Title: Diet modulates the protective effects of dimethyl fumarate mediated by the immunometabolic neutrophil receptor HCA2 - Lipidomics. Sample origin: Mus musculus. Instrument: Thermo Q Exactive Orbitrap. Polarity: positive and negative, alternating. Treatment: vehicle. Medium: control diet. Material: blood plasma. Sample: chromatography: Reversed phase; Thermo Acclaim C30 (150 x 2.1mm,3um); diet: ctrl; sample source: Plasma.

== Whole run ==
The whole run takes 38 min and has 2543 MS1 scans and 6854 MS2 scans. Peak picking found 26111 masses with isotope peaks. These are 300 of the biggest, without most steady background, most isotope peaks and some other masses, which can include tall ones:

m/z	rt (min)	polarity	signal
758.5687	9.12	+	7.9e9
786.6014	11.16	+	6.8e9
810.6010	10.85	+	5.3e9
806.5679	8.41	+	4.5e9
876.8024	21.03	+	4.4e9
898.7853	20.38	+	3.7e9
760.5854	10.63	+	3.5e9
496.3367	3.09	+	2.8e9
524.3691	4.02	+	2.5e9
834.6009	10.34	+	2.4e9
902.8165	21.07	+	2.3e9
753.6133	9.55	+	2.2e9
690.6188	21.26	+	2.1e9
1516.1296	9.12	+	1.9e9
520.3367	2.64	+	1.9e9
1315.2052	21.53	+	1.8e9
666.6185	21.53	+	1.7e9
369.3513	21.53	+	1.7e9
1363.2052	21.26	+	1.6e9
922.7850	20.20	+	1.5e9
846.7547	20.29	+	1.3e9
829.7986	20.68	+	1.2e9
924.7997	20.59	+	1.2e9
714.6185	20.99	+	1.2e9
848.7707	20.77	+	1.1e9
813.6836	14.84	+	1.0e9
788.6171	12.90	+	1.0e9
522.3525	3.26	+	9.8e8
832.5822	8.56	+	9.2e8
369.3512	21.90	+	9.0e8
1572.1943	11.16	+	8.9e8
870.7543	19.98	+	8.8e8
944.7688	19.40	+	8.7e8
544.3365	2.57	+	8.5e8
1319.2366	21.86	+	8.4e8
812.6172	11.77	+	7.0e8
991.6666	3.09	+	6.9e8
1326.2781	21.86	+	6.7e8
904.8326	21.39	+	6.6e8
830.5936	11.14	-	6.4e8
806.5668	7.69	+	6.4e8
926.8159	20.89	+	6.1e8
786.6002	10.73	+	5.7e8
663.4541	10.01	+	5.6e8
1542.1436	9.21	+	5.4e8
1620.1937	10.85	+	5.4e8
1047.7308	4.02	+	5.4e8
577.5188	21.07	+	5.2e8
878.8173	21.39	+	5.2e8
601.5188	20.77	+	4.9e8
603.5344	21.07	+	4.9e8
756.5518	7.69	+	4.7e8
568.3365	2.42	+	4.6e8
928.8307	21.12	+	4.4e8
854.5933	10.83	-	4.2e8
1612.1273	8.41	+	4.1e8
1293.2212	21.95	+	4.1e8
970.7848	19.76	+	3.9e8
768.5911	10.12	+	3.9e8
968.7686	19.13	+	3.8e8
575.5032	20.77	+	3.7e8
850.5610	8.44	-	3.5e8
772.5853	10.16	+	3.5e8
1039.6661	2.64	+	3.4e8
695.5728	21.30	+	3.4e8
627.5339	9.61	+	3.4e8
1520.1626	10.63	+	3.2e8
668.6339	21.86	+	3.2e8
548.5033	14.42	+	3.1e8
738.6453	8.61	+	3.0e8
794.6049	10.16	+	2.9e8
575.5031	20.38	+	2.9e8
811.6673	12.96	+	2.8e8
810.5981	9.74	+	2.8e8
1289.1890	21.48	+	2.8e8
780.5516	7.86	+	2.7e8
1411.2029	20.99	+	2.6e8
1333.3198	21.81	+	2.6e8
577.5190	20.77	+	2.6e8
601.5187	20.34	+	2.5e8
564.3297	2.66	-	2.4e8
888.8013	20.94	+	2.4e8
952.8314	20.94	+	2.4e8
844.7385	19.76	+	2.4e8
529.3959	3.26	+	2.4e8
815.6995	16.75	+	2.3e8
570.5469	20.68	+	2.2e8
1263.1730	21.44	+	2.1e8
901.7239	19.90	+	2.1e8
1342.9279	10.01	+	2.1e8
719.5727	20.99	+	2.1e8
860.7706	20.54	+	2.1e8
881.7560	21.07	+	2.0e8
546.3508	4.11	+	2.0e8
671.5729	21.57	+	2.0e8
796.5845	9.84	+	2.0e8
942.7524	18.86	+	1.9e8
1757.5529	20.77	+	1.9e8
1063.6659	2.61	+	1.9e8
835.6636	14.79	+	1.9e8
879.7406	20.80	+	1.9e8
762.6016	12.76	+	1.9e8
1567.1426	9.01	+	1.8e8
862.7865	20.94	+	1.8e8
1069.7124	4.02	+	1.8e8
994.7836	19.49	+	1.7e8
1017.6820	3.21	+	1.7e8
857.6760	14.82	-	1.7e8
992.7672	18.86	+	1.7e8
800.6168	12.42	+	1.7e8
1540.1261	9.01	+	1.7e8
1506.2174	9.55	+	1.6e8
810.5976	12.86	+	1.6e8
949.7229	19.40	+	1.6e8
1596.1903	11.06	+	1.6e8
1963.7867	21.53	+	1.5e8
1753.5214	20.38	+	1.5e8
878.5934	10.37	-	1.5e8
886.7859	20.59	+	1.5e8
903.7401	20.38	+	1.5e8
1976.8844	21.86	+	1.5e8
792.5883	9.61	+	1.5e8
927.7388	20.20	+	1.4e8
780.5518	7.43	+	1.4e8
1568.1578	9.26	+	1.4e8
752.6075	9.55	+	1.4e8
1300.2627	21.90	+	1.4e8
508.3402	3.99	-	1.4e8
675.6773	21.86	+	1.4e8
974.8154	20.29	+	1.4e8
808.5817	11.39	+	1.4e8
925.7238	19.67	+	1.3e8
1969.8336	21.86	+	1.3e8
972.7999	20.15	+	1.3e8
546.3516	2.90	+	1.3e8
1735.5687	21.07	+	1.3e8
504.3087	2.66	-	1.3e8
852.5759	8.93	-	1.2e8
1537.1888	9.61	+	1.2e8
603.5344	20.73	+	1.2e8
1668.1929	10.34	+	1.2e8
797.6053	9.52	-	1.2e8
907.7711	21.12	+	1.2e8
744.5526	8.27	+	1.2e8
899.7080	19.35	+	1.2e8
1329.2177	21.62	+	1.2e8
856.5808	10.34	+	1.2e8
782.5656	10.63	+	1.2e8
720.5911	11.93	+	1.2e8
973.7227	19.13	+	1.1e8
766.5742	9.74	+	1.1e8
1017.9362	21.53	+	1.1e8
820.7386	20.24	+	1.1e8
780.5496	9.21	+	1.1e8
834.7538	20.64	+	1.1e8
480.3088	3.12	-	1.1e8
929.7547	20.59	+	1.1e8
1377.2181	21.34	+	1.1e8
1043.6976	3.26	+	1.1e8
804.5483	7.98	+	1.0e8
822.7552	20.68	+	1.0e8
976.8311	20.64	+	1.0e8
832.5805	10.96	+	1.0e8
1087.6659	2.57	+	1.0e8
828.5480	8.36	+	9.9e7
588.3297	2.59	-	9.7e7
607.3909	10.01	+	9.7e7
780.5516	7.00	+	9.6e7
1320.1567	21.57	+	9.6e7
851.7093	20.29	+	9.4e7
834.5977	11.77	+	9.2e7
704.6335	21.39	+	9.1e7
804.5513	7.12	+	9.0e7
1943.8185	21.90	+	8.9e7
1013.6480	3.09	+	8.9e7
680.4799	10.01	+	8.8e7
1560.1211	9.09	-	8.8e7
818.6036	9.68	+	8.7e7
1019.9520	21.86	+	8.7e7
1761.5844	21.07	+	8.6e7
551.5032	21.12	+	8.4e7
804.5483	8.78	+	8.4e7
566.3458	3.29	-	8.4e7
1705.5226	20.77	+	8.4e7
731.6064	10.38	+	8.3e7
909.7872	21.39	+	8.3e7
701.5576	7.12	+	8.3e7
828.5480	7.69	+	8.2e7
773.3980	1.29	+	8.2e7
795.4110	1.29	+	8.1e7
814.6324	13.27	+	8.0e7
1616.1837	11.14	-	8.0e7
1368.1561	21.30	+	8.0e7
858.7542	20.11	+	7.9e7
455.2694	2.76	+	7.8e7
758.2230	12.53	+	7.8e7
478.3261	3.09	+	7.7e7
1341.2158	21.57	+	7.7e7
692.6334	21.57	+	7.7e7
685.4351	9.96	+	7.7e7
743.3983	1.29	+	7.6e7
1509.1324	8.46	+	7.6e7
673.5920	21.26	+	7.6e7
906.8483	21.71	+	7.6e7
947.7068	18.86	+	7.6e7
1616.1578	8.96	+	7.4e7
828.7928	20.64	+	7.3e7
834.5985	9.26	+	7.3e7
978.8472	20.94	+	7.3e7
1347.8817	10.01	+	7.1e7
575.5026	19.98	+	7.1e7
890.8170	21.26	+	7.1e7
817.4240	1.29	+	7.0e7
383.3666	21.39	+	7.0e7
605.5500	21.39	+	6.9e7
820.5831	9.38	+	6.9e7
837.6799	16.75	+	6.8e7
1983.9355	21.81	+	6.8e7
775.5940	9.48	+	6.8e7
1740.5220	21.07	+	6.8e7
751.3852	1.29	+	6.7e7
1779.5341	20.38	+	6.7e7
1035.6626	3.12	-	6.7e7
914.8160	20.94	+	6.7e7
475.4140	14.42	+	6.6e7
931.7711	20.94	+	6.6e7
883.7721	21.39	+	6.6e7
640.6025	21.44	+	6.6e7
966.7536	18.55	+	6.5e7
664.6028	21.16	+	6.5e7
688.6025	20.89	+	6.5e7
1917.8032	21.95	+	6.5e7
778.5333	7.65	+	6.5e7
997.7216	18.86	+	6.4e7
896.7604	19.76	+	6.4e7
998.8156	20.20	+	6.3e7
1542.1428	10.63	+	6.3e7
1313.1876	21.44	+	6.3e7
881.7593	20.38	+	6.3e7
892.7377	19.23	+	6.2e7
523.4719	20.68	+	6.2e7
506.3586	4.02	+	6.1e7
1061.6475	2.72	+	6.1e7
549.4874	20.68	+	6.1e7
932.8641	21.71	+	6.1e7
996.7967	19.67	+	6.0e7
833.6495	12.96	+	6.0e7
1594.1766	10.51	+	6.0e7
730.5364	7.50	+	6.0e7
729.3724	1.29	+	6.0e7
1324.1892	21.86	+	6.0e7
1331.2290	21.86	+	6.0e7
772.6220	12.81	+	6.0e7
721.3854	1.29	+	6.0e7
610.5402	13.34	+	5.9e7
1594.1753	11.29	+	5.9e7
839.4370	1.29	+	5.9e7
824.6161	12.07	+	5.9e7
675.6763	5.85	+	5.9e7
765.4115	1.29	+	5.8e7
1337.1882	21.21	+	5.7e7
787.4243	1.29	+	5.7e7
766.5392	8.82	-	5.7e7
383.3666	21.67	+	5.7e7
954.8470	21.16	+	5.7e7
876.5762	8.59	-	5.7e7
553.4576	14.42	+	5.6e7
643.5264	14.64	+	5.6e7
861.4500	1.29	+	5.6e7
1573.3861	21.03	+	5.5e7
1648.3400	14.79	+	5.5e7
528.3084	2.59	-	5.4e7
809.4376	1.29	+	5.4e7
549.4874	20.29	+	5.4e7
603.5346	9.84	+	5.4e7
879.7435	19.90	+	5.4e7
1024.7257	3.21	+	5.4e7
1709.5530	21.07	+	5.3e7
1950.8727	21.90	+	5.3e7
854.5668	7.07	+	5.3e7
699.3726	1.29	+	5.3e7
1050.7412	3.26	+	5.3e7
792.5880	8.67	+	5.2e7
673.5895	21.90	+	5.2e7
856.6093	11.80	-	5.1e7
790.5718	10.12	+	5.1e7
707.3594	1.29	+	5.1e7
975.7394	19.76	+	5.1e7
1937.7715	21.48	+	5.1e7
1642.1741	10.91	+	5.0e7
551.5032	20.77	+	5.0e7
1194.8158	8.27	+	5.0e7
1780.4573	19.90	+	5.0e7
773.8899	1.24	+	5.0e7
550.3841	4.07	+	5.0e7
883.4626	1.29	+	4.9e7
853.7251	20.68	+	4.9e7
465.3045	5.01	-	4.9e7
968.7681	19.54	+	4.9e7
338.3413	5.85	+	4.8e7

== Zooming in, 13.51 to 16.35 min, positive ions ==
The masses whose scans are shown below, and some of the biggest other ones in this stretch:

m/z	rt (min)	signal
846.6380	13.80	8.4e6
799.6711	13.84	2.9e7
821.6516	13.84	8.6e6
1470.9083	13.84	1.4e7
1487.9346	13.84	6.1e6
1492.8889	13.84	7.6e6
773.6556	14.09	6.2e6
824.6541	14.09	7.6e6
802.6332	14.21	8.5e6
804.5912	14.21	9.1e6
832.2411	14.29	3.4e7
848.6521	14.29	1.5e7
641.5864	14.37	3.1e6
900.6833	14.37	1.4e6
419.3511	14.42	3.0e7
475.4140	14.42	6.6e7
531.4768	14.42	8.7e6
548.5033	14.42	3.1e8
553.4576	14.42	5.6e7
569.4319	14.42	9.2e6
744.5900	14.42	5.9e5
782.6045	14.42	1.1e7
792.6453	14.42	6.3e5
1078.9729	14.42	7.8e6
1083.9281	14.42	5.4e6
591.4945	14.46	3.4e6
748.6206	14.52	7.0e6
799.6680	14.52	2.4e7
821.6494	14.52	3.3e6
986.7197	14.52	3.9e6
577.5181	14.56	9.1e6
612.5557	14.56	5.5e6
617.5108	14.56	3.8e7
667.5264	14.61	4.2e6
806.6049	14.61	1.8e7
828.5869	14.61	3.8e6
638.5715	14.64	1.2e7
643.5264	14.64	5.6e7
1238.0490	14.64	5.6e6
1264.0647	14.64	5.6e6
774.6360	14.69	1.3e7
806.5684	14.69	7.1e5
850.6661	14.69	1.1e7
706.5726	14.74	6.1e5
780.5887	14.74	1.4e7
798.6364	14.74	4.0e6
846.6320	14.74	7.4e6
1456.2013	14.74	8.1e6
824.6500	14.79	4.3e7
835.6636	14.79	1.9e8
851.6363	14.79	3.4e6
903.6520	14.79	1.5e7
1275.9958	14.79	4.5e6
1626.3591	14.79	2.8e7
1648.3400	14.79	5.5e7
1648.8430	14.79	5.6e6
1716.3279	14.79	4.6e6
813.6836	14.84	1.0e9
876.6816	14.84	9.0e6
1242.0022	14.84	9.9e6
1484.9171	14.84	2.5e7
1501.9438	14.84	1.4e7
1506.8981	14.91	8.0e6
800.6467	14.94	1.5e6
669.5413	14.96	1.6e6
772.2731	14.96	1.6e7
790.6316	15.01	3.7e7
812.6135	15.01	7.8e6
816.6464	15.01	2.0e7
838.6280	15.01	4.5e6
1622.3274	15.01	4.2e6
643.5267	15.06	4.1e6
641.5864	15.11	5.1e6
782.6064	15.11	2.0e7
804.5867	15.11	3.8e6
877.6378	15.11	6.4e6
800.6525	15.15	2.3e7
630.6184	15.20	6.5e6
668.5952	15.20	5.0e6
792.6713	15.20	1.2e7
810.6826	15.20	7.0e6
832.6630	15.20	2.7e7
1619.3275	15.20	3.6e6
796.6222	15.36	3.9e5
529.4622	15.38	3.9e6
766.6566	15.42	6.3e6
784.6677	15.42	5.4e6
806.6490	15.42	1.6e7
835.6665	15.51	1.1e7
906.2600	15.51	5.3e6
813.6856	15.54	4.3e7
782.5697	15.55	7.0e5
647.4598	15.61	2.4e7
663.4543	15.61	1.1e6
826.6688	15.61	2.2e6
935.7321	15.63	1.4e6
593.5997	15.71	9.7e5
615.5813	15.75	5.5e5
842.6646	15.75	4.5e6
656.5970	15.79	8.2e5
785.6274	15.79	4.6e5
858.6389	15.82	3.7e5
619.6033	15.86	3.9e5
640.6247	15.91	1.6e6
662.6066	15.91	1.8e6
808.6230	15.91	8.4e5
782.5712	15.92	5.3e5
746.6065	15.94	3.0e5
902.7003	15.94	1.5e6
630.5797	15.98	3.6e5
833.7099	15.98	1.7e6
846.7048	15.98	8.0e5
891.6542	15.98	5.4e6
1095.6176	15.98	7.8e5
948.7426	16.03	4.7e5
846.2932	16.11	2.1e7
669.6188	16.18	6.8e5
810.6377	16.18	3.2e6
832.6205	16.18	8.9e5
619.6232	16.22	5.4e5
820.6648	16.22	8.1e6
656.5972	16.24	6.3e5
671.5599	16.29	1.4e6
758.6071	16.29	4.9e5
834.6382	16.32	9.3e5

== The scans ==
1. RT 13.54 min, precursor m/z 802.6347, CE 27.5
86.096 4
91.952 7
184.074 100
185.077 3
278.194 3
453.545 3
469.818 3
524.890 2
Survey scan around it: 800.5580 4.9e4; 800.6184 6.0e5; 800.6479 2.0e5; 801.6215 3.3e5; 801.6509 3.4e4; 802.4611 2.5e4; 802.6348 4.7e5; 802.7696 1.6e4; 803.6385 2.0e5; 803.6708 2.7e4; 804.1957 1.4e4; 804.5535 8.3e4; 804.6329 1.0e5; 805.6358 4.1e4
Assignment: Fragments are those of a phosphatidylcholine. Mass fits PC 37:1, C45H88NO8P, as [M+H]+.
Peak formulas, by exact mass:
- 184.074 C5H15NO4P+

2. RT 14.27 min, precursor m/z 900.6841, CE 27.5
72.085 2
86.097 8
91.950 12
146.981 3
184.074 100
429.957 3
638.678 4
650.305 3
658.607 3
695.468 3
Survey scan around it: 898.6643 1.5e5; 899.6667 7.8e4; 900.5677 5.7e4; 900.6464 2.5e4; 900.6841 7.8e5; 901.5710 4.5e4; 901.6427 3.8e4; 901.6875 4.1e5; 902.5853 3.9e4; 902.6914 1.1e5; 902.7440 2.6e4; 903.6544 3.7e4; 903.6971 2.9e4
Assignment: Composition C54H95NO7P+; not identified further.
Peak formulas, by exact mass:
- 86.097 C5H12N+
- 184.074 C5H15NO4P+

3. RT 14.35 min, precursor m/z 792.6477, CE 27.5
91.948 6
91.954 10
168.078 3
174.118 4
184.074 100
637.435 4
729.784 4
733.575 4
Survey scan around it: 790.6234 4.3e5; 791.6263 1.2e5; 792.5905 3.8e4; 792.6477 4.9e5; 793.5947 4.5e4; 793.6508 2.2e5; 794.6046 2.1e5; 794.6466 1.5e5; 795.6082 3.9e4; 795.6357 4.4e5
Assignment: Ion formula probably C44H91NO8P+. This ion alone may not settle the call.
Peak formulas, by exact mass:
- 184.074 C5H15NO4P+

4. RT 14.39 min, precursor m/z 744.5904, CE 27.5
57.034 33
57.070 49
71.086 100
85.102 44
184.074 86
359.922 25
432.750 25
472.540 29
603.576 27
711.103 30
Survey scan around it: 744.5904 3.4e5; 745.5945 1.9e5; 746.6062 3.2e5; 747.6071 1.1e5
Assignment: Composition C42H83NO7P+; not identified further. Likely class: Glycerophospholipids.
Peak formulas, by exact mass:
- 57.034 C3H5O+
- 57.070 C4H9+
- 71.086 C5H11+
- 85.102 C6H13+
- 184.074 C5H15NO4P+
- 603.576 C40H75O3+

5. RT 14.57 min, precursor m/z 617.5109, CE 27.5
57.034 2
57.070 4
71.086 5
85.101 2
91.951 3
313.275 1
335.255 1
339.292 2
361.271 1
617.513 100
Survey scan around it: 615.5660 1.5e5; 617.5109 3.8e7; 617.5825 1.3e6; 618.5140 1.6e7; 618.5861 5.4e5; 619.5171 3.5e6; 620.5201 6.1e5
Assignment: C37H70NaO5+; most likely C37H70O5 as [M+Na]+. No structure assigned.
Peak formulas, by exact mass:
- 57.034 C3H5O+
- 57.070 C4H9+
- 71.086 C5H11+
- 85.101 C6H13+
- 313.275 C19H37O3+
- 335.255 C19H36NaO3+
- 339.292 C21H39O3+
- 361.271 C21H38NaO3+
- 617.513 C37H70NaO5+ (precursor)

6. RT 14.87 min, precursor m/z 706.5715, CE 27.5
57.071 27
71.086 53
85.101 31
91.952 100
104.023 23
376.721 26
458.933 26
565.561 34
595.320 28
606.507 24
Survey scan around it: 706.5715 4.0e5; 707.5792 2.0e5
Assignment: Composition C39H81NO7P+; not identified further. A better scan would help confirm this. Much of the strong signal is not assigned to this ion.

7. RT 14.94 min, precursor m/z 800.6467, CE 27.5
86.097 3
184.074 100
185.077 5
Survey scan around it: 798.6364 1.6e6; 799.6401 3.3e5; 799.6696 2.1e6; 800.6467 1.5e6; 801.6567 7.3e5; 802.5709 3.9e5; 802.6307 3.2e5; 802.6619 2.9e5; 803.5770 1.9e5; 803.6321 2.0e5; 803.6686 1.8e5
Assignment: C46H91NO7P+; most likely C46H90NO7P as [M+H]+. No structure assigned. A better scan would help confirm this.
Peak formulas, by exact mass:
- 184.074 C5H15NO4P+

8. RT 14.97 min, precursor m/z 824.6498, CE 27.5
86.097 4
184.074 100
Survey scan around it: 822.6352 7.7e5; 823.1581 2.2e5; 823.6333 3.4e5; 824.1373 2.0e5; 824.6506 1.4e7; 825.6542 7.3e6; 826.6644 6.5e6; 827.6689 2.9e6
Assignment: C48H91NO7P+; most likely C48H90NO7P as [M+H]+. No structure assigned. Likely class: Glycerophospholipids.
Peak formulas, by exact mass:
- 184.074 C5H15NO4P+

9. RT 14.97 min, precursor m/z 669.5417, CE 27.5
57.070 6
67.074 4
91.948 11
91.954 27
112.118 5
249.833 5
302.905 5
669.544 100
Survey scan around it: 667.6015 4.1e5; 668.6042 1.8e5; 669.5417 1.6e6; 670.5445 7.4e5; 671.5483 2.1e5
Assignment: Reads as inorganic or metal-containing ion.

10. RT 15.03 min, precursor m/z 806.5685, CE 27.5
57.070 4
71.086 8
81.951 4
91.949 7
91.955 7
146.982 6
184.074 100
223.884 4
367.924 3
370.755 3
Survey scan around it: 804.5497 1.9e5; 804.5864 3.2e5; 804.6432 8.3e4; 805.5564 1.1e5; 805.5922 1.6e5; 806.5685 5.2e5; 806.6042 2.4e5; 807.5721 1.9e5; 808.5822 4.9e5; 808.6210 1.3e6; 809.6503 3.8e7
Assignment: [M+H]+ of PC 38:6, C46H80NO8P.
Peak formulas, by exact mass:
- 71.086 C5H11+
- 184.074 C5H15NO4P+

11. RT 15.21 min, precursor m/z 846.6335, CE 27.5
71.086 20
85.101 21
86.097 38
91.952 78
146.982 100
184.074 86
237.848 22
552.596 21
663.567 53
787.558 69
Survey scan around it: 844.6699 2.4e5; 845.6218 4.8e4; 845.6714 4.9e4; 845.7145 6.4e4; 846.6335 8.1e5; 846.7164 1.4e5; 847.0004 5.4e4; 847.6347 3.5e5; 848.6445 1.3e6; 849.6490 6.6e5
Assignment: This mass peaks at the same time as that of scan 8, and the two masses fit one molecule, C48H90NO7P, as [M+H]+ there and [M+Na]+ here. Likely the lipid PC O-40:4 (C48H90NO7P, [M+Na]+). This ion alone may not settle the call.
Peak formulas, by exact mass:
- 71.086 C5H11+
- 85.101 C6H13+
- 86.097 C5H12N+
- 146.982 C2H5NaO4P+
- 787.558 C45H81NaO7P+

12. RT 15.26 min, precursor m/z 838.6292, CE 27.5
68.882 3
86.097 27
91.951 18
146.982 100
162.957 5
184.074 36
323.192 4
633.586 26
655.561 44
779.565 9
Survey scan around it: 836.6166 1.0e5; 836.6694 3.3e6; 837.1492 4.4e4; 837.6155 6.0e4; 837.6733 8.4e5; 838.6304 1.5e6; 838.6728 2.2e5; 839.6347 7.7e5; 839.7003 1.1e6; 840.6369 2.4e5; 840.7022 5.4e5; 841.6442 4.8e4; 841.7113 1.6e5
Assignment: [M+Na]+ of PC 38:1, C46H90NO8P. This ion alone may not settle the call.
Peak formulas, by exact mass:
- 86.097 C5H12N+
- 146.982 C2H5NaO4P+
- 633.586 C41H77O4+
- 779.565 C43H81NaO8P+

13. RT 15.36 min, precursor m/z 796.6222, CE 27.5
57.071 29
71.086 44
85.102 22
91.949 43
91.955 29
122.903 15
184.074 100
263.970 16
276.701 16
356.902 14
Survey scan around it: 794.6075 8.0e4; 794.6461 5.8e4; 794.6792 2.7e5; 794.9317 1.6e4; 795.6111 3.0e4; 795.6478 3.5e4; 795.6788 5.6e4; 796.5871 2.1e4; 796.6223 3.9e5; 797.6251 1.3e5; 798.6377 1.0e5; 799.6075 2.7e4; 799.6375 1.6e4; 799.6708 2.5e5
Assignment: Ion formula probably C44H88NNaO7P+. This ion alone may not settle the call.
Peak formulas, by exact mass:
- 57.071 C4H9+
- 71.086 C5H11+
- 85.102 C6H13+

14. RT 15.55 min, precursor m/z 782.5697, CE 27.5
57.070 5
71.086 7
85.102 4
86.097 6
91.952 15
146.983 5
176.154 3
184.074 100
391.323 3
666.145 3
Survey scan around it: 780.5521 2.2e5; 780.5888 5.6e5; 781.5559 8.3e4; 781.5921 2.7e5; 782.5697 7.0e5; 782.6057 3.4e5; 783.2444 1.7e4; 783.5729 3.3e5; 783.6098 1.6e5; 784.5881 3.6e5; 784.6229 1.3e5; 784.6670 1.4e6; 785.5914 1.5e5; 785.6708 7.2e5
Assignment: [M+H]+ of PC 36:4, C44H80NO8P.
Peak formulas, by exact mass:
- 57.070 C4H9+
- 71.086 C5H11+
- 85.102 C6H13+
- 86.097 C5H12N+
- 184.074 C5H15NO4P+

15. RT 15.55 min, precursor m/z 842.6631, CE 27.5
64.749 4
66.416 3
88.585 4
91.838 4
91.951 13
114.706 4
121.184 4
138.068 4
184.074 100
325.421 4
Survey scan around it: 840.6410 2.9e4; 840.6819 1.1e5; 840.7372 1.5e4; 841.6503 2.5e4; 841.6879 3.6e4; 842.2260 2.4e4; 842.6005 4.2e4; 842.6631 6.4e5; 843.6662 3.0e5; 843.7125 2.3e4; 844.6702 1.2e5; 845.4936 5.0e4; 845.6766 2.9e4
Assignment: C48H93NO8P+; most likely C48H92NO8P as [M+H]+. No structure assigned. Likely class: Glycerophospholipids.
Peak formulas, by exact mass:
- 184.074 C5H15NO4P+

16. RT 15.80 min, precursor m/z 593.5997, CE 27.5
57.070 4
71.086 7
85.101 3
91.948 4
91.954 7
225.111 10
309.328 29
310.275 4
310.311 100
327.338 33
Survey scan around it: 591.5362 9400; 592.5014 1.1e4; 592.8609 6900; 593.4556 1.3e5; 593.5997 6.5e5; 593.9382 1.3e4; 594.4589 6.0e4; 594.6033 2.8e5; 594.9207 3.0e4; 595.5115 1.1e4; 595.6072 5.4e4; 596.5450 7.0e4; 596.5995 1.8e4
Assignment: [M+H]+ of C38H76N2O2; probably CCCCCCCCCCCCCCCCCC(=O)NCCNC(=O)CCCCCCCCCCCCCCCCC or a near isomer. Likely class: Fatty Acyls.
Peak formulas, by exact mass:
- 71.086 C5H11+
- 309.328 C20H41N2+
- 310.311 C20H40NO+
- 327.338 C20H43N2O+

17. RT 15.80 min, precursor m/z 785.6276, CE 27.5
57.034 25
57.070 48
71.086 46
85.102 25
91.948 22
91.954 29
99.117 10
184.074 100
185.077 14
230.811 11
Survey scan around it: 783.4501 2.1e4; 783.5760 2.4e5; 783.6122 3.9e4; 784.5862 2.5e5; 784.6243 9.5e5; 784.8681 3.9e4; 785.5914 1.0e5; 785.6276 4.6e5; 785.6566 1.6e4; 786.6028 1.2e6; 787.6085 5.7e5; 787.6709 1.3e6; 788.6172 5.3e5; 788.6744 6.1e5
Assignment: Small ions: 99.117 C7H15+, 85.102 C6H13+, 71.086 C5H11+, 57.070 C4H9+, 57.034 C3H5O+. Formula: undetermined. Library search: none.

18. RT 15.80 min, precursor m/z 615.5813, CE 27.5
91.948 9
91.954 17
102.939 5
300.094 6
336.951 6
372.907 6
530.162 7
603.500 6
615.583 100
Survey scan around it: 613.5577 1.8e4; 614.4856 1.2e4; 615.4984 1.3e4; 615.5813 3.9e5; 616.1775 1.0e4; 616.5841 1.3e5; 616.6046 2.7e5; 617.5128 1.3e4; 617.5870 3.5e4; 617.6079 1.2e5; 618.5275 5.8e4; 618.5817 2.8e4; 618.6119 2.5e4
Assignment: Comes out with scan 16, and the two masses fit one molecule, C38H76N2O2, as [M+H]+ there and [M+Na]+ here. That would make the ion C38H76N2NaO2+.

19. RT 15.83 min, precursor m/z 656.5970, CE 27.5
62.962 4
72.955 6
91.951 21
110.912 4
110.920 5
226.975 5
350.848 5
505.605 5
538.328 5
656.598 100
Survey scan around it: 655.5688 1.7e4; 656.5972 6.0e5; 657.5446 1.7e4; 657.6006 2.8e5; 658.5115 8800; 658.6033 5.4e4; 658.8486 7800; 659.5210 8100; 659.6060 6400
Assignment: Reads as inorganic or metal-containing ion.

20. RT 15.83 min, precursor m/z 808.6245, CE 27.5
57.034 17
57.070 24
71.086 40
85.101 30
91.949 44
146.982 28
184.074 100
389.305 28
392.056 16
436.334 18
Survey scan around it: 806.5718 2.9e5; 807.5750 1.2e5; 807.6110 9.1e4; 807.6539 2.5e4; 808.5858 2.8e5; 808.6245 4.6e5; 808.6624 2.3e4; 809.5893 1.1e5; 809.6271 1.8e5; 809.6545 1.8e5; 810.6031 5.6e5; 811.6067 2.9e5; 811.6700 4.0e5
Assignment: Ion formula probably C47H87NO7P+. The call may need more than this one scan.
Peak formulas, by exact mass:
- 57.034 C3H5O+
- 57.070 C4H9+
- 71.086 C5H11+
- 85.101 C6H13+
- 184.074 C5H15NO4P+
- 389.305 C25H41O3+

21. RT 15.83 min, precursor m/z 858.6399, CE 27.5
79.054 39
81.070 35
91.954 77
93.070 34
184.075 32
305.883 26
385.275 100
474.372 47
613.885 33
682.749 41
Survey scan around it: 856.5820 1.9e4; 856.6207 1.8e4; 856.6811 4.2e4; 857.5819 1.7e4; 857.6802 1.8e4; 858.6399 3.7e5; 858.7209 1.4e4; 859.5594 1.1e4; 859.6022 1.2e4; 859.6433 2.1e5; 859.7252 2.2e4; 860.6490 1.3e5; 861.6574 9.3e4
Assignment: Ion formula probably C51H89NO7P+. Likely class: Glycerophospholipids.
Peak formulas, by exact mass:
- 79.054 C6H7+
- 81.070 C6H9+
- 93.070 C7H9+
- 184.075 C5H15NO4P+

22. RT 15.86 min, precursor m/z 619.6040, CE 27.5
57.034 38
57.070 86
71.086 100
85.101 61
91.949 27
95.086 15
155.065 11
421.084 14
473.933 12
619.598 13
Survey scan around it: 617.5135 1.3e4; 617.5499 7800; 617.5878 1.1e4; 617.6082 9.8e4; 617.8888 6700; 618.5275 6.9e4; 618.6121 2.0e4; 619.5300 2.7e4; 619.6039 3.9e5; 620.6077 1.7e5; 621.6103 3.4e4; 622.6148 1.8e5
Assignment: Ranked ion formulas (unconfirmed): C41H79O3+, score 0.70. The first would be C41H78O3 as [M+H]+. Under C41H79O3+: fragment formulas: 95.086 C7H11+, 85.101 C6H13+, 71.086 C5H11+, 57.070 C4H9+, 57.034 C3H5O+. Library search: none.

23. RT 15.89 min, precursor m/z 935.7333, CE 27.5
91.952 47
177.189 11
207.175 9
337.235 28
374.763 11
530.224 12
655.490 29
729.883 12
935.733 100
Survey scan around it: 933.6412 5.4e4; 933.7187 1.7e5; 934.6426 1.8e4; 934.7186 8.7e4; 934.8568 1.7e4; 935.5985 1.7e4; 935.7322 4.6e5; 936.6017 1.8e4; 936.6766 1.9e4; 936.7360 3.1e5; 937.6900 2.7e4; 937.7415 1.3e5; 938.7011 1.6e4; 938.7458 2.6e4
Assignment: Ion formula probably C57H100NaO8+. A better scan would help confirm this.

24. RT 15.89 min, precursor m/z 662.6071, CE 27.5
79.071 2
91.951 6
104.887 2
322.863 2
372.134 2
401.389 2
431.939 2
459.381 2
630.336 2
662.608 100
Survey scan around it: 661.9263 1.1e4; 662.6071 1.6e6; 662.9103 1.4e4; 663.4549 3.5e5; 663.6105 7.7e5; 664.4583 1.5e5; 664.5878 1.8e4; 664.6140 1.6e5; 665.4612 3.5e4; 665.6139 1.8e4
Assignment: Composition C40H81NNaO4+; not identified further. This ion alone may not settle the call.

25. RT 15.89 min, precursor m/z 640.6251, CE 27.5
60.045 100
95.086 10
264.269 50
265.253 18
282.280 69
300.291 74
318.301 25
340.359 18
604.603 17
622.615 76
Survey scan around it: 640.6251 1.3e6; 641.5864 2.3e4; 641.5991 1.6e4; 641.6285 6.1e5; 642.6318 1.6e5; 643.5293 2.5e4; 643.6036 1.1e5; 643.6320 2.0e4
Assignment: A weak lead: Cer 40:0;O3, C40H81NO4, [M+H]+.
Peak formulas, by exact mass:
- 60.045 C2H6NO+
- 95.086 C7H11+
- 264.269 C18H34N+
- 265.253 C18H33O+
- 282.280 C18H36NO+
- 300.291 C18H38NO2+
- 318.301 C18H40NO3+
- 340.359 C22H46NO+
- 604.603 C40H78NO2+
- 622.615 C40H80NO3+

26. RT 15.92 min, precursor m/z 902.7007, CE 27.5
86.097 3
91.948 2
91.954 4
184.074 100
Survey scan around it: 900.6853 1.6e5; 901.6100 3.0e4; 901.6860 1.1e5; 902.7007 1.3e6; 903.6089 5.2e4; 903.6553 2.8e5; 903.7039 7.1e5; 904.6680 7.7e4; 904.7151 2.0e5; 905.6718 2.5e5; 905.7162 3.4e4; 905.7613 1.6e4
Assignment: C54H97NO7P+; most likely C54H96NO7P as [M+H]+. No structure assigned.
Peak formulas, by exact mass:
- 184.074 C5H15NO4P+

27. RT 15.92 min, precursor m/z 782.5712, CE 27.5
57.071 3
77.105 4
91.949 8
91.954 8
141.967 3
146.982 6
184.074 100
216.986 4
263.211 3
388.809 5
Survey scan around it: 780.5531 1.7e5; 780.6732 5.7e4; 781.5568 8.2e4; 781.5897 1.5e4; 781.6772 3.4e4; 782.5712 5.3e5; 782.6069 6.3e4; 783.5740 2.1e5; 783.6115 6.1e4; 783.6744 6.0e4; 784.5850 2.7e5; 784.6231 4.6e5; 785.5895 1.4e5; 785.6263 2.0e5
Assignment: C44H81NO8P+; most likely C44H80NO8P as [M+H]+. No structure assigned. Likely class: Glycerophospholipids.
Peak formulas, by exact mass:
- 184.074 C5H15NO4P+

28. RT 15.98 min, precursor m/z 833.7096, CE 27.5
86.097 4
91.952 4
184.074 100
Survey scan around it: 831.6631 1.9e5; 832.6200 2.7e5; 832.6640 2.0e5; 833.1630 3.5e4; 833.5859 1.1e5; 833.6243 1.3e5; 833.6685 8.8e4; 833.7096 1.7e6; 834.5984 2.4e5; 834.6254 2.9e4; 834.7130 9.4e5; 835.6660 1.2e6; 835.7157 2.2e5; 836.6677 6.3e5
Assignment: Likely the lipid SM 42:0;O3 (C47H97N2O7P, [M+H]+). A better scan would help confirm this.
Peak formulas, by exact mass:
- 184.074 C5H15NO4P+

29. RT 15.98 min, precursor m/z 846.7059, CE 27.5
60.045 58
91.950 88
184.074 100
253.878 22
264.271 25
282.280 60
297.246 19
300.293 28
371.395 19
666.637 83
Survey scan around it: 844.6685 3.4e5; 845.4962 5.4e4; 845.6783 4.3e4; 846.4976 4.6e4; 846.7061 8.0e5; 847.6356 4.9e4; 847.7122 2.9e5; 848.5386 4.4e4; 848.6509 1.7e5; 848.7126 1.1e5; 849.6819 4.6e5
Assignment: Reads as siloxane background ion. A better scan would help confirm this.

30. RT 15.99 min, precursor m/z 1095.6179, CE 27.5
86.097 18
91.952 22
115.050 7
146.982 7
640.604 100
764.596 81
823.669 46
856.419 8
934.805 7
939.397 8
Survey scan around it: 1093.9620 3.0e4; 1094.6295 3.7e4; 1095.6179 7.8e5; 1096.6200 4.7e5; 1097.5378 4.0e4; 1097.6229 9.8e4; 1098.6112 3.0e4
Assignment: Small ions: 115.050 C4H7N2O2+, 86.097 C5H12N+. Formula: undetermined. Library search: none.

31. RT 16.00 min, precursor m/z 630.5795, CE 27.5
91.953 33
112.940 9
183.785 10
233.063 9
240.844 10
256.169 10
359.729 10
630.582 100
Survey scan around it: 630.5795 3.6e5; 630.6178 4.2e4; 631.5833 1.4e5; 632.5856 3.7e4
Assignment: Reads as inorganic or metal-containing ion.

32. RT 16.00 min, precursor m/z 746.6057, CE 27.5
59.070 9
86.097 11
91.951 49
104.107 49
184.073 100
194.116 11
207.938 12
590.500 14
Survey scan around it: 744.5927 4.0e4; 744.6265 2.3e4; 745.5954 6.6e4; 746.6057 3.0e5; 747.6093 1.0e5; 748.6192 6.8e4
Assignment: ether phosphatidylcholine; PC O-34:1; C42H84NO7P; [M+H]+.
Peak formulas, by exact mass:
- 86.097 C5H12N+
- 104.107 C5H14NO+
- 184.073 C5H15NO4P+

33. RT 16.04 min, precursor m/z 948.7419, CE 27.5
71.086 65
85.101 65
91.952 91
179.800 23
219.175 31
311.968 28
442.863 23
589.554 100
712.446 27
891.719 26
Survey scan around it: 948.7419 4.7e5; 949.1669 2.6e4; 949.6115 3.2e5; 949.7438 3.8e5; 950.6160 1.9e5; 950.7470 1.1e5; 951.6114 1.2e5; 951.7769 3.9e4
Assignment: Small ions: 85.101 C6H13+, 71.086 C5H11+. Formula: undetermined. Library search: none.

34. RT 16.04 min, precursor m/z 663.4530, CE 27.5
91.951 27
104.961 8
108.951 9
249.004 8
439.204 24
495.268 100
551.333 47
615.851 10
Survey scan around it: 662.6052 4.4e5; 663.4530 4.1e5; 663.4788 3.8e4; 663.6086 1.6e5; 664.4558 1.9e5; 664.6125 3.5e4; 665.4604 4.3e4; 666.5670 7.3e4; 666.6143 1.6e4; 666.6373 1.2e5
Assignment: Likely Tris(2,4-di-tert-butylphenyl)phosphate, CC(C)(C)c1ccc(OP(=O)(Oc2ccc(C(C)(C)C)cc2C(C)(C)C)Oc2ccc(C(C)(C)C)cc2C(C)(C)C)c(C(C)(C)C)c1 (C42H63O4P, [M+H]+).
Structure candidates for C42H63O4P [M+H]+, most likely first:
- Tris(2,4-di-tert-butylphenyl)phosphate, CC(C)(C)c1ccc(OP(=O)(Oc2ccc(C(C)(C)C)cc2C(C)(C)C)Oc2ccc(C(C)(C)C)cc2C(C)(C)C)c(C(C)(C)C)c1 0.76
- tris(3,5-ditert-butylphenyl) phosphate, CC(C)(C)c1cc(OP(=O)(Oc2cc(C(C)(C)C)cc(C(C)(C)C)c2)Oc2cc(C(C)(C)C)cc(C(C)(C)C)c2)cc(C(C)(C)C)c1 0.04
- not listed 0.20
Peak formulas, by exact mass:
- 439.204 C26H32O4P+
- 495.268 C30H40O4P+
- 551.333 C34H48O4P+

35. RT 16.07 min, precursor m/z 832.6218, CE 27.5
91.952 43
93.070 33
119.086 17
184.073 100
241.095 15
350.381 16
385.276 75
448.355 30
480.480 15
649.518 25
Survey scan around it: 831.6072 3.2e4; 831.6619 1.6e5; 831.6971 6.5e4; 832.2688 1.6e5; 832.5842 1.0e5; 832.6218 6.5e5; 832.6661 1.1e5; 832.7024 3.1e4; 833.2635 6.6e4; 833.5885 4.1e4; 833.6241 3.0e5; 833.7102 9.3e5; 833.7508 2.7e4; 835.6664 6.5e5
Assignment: Ion formula probably C49H87NO7P+. Likely class: Glycerophospholipids.
Peak formulas, by exact mass:
- 93.070 C7H9+
- 119.086 C9H11+
- 184.073 C5H15NO4P+
- 350.381 C24H48N+
- 385.276 C25H37O3+
- 480.480 C31H62NO2+

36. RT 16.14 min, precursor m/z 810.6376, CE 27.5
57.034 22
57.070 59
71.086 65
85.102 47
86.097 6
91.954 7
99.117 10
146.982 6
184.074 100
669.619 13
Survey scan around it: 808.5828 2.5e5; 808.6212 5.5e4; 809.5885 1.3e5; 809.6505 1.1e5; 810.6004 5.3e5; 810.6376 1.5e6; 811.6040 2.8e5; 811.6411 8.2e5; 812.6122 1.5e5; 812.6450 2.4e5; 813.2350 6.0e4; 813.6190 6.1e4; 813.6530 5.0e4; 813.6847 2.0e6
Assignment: Ion formula probably C47H89NO7P+. Likely class: Glycerophospholipids.
Peak formulas, by exact mass:
- 57.034 C3H5O+
- 57.070 C4H9+
- 71.086 C5H11+
- 85.102 C6H13+
- 86.097 C5H12N+
- 99.117 C7H15+
- 184.074 C5H15NO4P+
- 669.619 C45H81O3+

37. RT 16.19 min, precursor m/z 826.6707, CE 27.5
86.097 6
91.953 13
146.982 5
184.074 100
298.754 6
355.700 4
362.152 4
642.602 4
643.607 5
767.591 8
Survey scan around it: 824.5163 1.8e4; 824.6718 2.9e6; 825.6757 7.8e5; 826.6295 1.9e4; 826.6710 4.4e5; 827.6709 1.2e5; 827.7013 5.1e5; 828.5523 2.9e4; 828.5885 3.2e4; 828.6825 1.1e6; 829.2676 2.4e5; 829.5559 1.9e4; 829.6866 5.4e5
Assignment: C48H93NO7P+; most likely C48H92NO7P as [M+H]+. No structure assigned. Likely class: Glycerophospholipids. A better scan would help confirm this.
Peak formulas, by exact mass:
- 86.097 C5H12N+
- 184.074 C5H15NO4P+

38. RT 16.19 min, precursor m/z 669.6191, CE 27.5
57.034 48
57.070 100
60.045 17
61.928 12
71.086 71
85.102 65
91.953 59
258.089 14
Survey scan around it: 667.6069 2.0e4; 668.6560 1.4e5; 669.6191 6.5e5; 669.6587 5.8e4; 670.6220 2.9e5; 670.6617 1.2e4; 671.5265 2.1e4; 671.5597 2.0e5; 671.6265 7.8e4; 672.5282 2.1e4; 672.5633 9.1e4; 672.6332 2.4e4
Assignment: Elutes with scan 36, whose fragments include this mass, so it may be a piece formed before the scan. Without that clue: Small ions: 85.102 C6H13+, 71.086 C5H11+, 60.045 C2H6NO+, 57.070 C4H9+, 57.034 C3H5O+. Formula: undetermined. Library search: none.

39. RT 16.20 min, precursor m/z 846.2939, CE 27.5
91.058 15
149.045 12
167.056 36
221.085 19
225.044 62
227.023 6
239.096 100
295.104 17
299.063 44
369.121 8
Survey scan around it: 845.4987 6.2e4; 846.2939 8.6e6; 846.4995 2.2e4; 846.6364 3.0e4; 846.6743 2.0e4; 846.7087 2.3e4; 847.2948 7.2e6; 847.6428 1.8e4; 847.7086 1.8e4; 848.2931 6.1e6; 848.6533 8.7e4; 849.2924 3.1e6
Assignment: Reads as siloxane background ion.

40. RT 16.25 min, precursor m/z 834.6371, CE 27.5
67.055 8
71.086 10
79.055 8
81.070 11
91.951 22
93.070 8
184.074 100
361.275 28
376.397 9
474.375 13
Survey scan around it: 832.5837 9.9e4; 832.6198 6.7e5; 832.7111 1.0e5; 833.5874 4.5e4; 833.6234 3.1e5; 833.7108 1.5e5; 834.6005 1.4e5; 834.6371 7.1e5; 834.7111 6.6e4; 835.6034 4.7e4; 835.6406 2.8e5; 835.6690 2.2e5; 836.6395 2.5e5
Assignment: Ion formula probably C49H89NO7P+. A better scan would help confirm this.
Peak formulas, by exact mass:
- 67.055 C5H7+
- 71.086 C5H11+
- 79.055 C6H7+
- 81.070 C6H9+
- 93.070 C7H9+
- 184.074 C5H15NO4P+
- 361.275 C23H37O3+
- 376.397 C26H50N+
- 474.375 C26H53NO4P+

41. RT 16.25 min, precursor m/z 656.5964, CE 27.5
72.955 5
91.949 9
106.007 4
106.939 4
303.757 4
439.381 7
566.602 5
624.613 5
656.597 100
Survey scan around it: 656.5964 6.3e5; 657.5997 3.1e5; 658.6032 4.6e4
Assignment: Reads as inorganic or metal-containing ion.

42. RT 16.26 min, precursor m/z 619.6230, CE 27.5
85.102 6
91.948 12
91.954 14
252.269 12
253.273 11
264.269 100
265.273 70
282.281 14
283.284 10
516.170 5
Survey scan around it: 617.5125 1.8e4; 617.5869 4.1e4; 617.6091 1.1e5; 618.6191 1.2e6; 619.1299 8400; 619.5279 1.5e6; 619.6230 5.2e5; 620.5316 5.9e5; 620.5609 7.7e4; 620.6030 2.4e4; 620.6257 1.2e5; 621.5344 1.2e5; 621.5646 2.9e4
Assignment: [M+H-H2O]+ of Cer 41:1;O2, C41H81NO3. The selected precursor is its M+1 isotope peak. The spectrum may be mixed.

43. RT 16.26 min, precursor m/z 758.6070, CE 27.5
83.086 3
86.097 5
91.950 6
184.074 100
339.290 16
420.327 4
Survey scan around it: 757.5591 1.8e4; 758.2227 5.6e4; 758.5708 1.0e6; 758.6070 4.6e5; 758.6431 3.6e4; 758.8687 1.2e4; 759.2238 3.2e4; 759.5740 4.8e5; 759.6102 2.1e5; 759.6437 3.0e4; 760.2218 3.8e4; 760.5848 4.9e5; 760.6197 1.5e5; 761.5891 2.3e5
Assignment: Ion formula probably C43H85NO7P+. The spectrum may be mixed.
Peak formulas, by exact mass:
- 86.097 C5H12N+
- 184.074 C5H15NO4P+
- 339.290 C21H39O3+

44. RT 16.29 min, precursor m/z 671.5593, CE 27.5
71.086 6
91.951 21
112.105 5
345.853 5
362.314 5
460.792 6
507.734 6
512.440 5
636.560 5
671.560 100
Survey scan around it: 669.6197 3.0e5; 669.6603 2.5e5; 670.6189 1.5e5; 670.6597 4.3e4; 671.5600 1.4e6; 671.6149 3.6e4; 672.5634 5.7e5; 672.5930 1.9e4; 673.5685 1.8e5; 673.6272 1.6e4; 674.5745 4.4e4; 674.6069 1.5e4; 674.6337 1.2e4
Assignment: Reads as inorganic or metal-containing ion.

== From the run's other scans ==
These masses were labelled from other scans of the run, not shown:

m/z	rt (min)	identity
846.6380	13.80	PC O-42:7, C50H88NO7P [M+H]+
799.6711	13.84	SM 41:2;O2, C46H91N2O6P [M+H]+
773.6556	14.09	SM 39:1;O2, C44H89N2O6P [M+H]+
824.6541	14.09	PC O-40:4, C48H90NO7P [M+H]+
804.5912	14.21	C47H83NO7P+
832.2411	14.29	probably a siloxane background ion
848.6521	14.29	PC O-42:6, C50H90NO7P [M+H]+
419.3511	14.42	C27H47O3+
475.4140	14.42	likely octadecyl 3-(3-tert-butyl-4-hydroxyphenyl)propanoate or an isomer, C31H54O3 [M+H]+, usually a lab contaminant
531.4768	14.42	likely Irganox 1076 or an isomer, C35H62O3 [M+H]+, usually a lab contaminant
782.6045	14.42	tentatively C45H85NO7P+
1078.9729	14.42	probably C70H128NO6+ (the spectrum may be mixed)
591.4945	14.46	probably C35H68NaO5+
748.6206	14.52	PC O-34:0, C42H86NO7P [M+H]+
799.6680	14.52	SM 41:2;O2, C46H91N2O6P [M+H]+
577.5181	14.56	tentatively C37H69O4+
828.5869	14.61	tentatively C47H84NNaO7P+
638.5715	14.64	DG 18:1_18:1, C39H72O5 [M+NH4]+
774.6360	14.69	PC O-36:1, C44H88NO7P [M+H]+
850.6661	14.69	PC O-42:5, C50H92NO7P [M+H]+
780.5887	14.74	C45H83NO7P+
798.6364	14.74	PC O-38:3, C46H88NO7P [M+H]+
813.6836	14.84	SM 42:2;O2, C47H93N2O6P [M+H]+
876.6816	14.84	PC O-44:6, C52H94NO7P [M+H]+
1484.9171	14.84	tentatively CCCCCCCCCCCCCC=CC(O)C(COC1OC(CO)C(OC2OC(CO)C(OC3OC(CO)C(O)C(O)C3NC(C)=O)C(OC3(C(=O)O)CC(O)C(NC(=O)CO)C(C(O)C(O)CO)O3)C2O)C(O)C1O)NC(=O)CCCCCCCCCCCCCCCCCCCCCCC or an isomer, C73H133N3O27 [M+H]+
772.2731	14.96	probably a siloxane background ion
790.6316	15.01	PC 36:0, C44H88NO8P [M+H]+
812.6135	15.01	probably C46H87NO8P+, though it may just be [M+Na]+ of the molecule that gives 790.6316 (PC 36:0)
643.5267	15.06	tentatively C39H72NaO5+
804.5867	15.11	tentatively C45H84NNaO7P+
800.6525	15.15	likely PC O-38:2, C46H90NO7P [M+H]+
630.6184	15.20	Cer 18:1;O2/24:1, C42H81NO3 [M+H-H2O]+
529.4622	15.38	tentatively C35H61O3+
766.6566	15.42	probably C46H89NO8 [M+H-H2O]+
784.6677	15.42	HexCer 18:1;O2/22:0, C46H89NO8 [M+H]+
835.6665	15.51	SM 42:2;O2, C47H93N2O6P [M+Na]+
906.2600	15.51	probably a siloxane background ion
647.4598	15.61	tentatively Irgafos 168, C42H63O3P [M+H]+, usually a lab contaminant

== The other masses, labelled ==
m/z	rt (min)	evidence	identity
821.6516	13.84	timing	probably [M+Na]+ of the molecule that gives 799.6711 (SM 41:2;O2)
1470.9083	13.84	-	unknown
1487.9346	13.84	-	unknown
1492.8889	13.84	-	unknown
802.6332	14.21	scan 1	PC 37:1, C45H88NO8P [M+H]+
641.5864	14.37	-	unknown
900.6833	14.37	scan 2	C54H95NO7P+
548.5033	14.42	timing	probably [M+NH4]+ of the molecule that gives 531.4768 (likely Irganox 1076 or an isomer), usually a lab contaminant
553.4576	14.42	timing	probably [M+Na]+ of the molecule that gives 531.4768 (likely Irganox 1076 or an isomer), usually a lab contaminant
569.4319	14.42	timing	probably [M+K]+ of the molecule that gives 531.4768 (likely Irganox 1076 or an isomer), usually a lab contaminant
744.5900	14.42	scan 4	C42H83NO7P+
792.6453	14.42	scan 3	tentatively C44H91NO8P+
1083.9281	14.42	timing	probably [2M+Na]+ of the molecule that gives 531.4768 (likely Irganox 1076 or an isomer), usually a lab contaminant
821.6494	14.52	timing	probably [M+Na]+ of the molecule that gives 799.6680 (SM 41:2;O2)
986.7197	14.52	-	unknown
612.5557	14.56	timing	probably [M+NH4]+ of the molecule that gives 617.5108 (C37H70O5)
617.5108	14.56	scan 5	probably C37H70O5 [M+Na]+
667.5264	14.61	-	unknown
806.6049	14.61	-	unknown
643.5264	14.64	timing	probably [M+Na]+ of the molecule that gives 638.5715 (DG 18:1_18:1)
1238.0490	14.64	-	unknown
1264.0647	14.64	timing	probably [2M+Na]+ of the molecule that gives 638.5715 (DG 18:1_18:1)
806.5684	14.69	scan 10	PC 38:6, C46H80NO8P [M+H]+
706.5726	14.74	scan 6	probably C39H81NO7P+ (the spectrum may be mixed)
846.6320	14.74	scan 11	likely PC O-40:4, C48H90NO7P [M+Na]+
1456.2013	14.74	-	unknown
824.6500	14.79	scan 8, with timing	probably [M+H]+ of the molecule that gives 846.6320 (likely PC O-40:4)
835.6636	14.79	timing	probably [M+Na]+ of the molecule that gives 813.6836 (SM 42:2;O2)
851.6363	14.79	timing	probably [M+K]+ of the molecule that gives 813.6836 (SM 42:2;O2)
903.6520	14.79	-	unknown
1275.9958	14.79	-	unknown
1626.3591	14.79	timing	probably [2M+H]+ of the molecule that gives 813.6836 (SM 42:2;O2)
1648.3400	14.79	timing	probably [2M+Na]+ of the molecule that gives 813.6836 (SM 42:2;O2)
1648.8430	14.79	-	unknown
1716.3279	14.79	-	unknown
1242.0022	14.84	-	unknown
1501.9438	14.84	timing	probably [M+NH4]+ of the molecule that gives 1484.9171 (C73H133N3O27)
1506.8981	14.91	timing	probably [M+Na]+ of the molecule that gives 1484.9171 (C73H133N3O27)
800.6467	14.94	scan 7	probably C46H90NO7P [M+H]+
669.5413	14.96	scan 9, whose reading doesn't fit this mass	unknown
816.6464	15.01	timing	probably [M+H]+ of the molecule that gives 838.6280 (likely PC 38:1)
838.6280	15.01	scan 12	likely PC 38:1, C46H90NO8P [M+Na]+
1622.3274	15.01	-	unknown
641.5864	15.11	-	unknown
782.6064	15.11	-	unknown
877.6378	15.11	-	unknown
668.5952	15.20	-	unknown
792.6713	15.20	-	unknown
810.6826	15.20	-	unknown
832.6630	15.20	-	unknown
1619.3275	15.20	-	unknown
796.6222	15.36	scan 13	tentatively C44H88NNaO7P+
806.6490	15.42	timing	probably [M+Na]+ of the molecule that gives 784.6677 (HexCer 18:1;O2/22:0)
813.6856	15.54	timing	probably [M+H]+ of the molecule that gives 835.6665 (SM 42:2;O2)
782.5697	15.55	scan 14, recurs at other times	PC 36:4, C44H80NO8P [M+H]+ (perhaps background, or a peak's tail)
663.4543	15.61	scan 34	likely Tris(2,4-di-tert-butylphenyl)phosphate, C42H63O4P [M+H]+, usually a lab contaminant
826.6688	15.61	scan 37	probably C48H92NO7P [M+H]+
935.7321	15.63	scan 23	tentatively C57H100NaO8+
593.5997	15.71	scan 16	likely CCCCCCCCCCCCCCCCCC(=O)NCCNC(=O)CCCCCCCCCCCCCCCCC or an isomer, C38H76N2O2 [M+H]+, usually a lab contaminant
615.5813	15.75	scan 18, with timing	probably [M+Na]+ of the molecule that gives 593.5997 (C38H76N2O2), usually a lab contaminant
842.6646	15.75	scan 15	probably C48H92NO8P [M+H]+
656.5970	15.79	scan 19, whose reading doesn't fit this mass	unknown
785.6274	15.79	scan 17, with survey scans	probably an isotope peak of 784.6241
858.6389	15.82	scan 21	tentatively C51H89NO7P+
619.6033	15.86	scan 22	unknown
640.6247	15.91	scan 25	tentatively Cer 40:0;O3, C40H81NO4 [M+H]+
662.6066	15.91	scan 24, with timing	probably [M+Na]+ of the molecule that gives 640.6247 (tentatively Cer 40:0;O3)
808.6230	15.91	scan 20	tentatively C47H87NO7P+
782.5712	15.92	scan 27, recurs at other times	probably C44H80NO8P [M+H]+ (perhaps background, or a peak's tail)
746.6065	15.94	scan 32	PC O-34:1, C42H84NO7P [M+H]+
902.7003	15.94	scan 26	probably C54H96NO7P [M+H]+
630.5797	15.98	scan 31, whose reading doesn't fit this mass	unknown
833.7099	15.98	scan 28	likely SM 42:0;O3, C47H97N2O7P [M+H]+
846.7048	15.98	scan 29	probably a siloxane background ion
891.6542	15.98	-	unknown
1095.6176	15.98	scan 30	unknown
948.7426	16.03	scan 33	unknown
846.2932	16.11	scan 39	probably a siloxane background ion
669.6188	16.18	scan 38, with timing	probably an in-source fragment of the molecule that gives 810.6377 (tentatively C47H89NO7P+)
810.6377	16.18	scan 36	tentatively C47H89NO7P+
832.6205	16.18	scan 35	tentatively C49H87NO7P+
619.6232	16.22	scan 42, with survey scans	probably an isotope peak of 618.6193
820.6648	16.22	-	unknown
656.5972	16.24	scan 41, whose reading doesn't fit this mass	unknown
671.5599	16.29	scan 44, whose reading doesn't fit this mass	unknown
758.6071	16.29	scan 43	tentatively C43H85NO7P+ (the spectrum may be mixed)
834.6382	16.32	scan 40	tentatively C49H89NO7P+

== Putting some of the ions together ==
- At 13.84 min, 2 masses probably come from one molecule, SM 41:2;O2 (C46H91N2O6P): 799.6711 [M+H]+ and 821.6516 [M+Na]+.
- At 14.42 min, 5 masses probably come from one molecule, likely Irganox 1076 or an isomer (C35H62O3), usually a lab contaminant: 531.4768 [M+H]+, 553.4576 [M+Na]+, 548.5033 [M+NH4]+, 569.4319 [M+K]+ and 1083.9281 [2M+Na]+.
- At 14.52 min, 2 masses probably come from one molecule, SM 41:2;O2 (C46H91N2O6P): 799.6680 [M+H]+ and 821.6494 [M+Na]+.
- At 14.56 min, 2 masses probably come from one molecule, C37H70O5: 617.5108 [M+Na]+ and 612.5557 [M+NH4]+.
- At 14.64 min, 3 masses probably come from one molecule, DG 18:1_18:1 (C39H72O5): 638.5715 [M+NH4]+, 643.5264 [M+Na]+ and 1264.0647 [2M+Na]+.
- At 14.74 min, 2 masses probably come from one molecule, likely PC O-40:4 (C48H90NO7P): 846.6320 [M+Na]+ and 824.6500 [M+H]+.
- At 14.84 min, 5 masses probably come from one molecule, SM 42:2;O2 (C47H93N2O6P): 813.6836 [M+H]+, 835.6636 [M+Na]+, 851.6363 [M+K]+, 1626.3591 [2M+H]+ and 1648.3400 [2M+Na]+.
- At 14.84 min, 3 masses probably come from one molecule, tentatively CCCCCCCCCCCCCC=CC(O)C(COC1OC(CO)C(OC2OC(CO)C(OC3OC(CO)C(O)C(O)C3NC(C)=O)C(OC3(C(=O)O)CC(O)C(NC(=O)CO)C(C(O)C(O)CO)O3)C2O)C(O)C1O)NC(=O)CCCCCCCCCCCCCCCCCCCCCCC or an isomer (C73H133N3O27): 1484.9171 [M+H]+, 1506.8981 [M+Na]+ and 1501.9438 [M+NH4]+.
- At 15.01 min, 2 masses probably come from one molecule, likely PC 38:1 (C46H90NO8P): 838.6280 [M+Na]+ and 816.6464 [M+H]+.
- At 15.42 min, 2 masses probably come from one molecule, HexCer 18:1;O2/22:0 (C46H89NO8): 784.6677 [M+H]+ and 806.6490 [M+Na]+.
- At 15.51 min, 2 masses probably come from one molecule, SM 42:2;O2 (C47H93N2O6P): 835.6665 [M+Na]+ and 813.6856 [M+H]+.
- At 15.71 min, 2 masses probably come from one molecule, likely CCCCCCCCCCCCCCCCCC(=O)NCCNC(=O)CCCCCCCCCCCCCCCCC or an isomer (C38H76N2O2), usually a lab contaminant: 593.5997 [M+H]+ and 615.5813 [M+Na]+.
- At 15.91 min, 2 masses probably come from one molecule, tentatively Cer 40:0;O3 (C40H81NO4): 640.6247 [M+H]+ and 662.6066 [M+Na]+.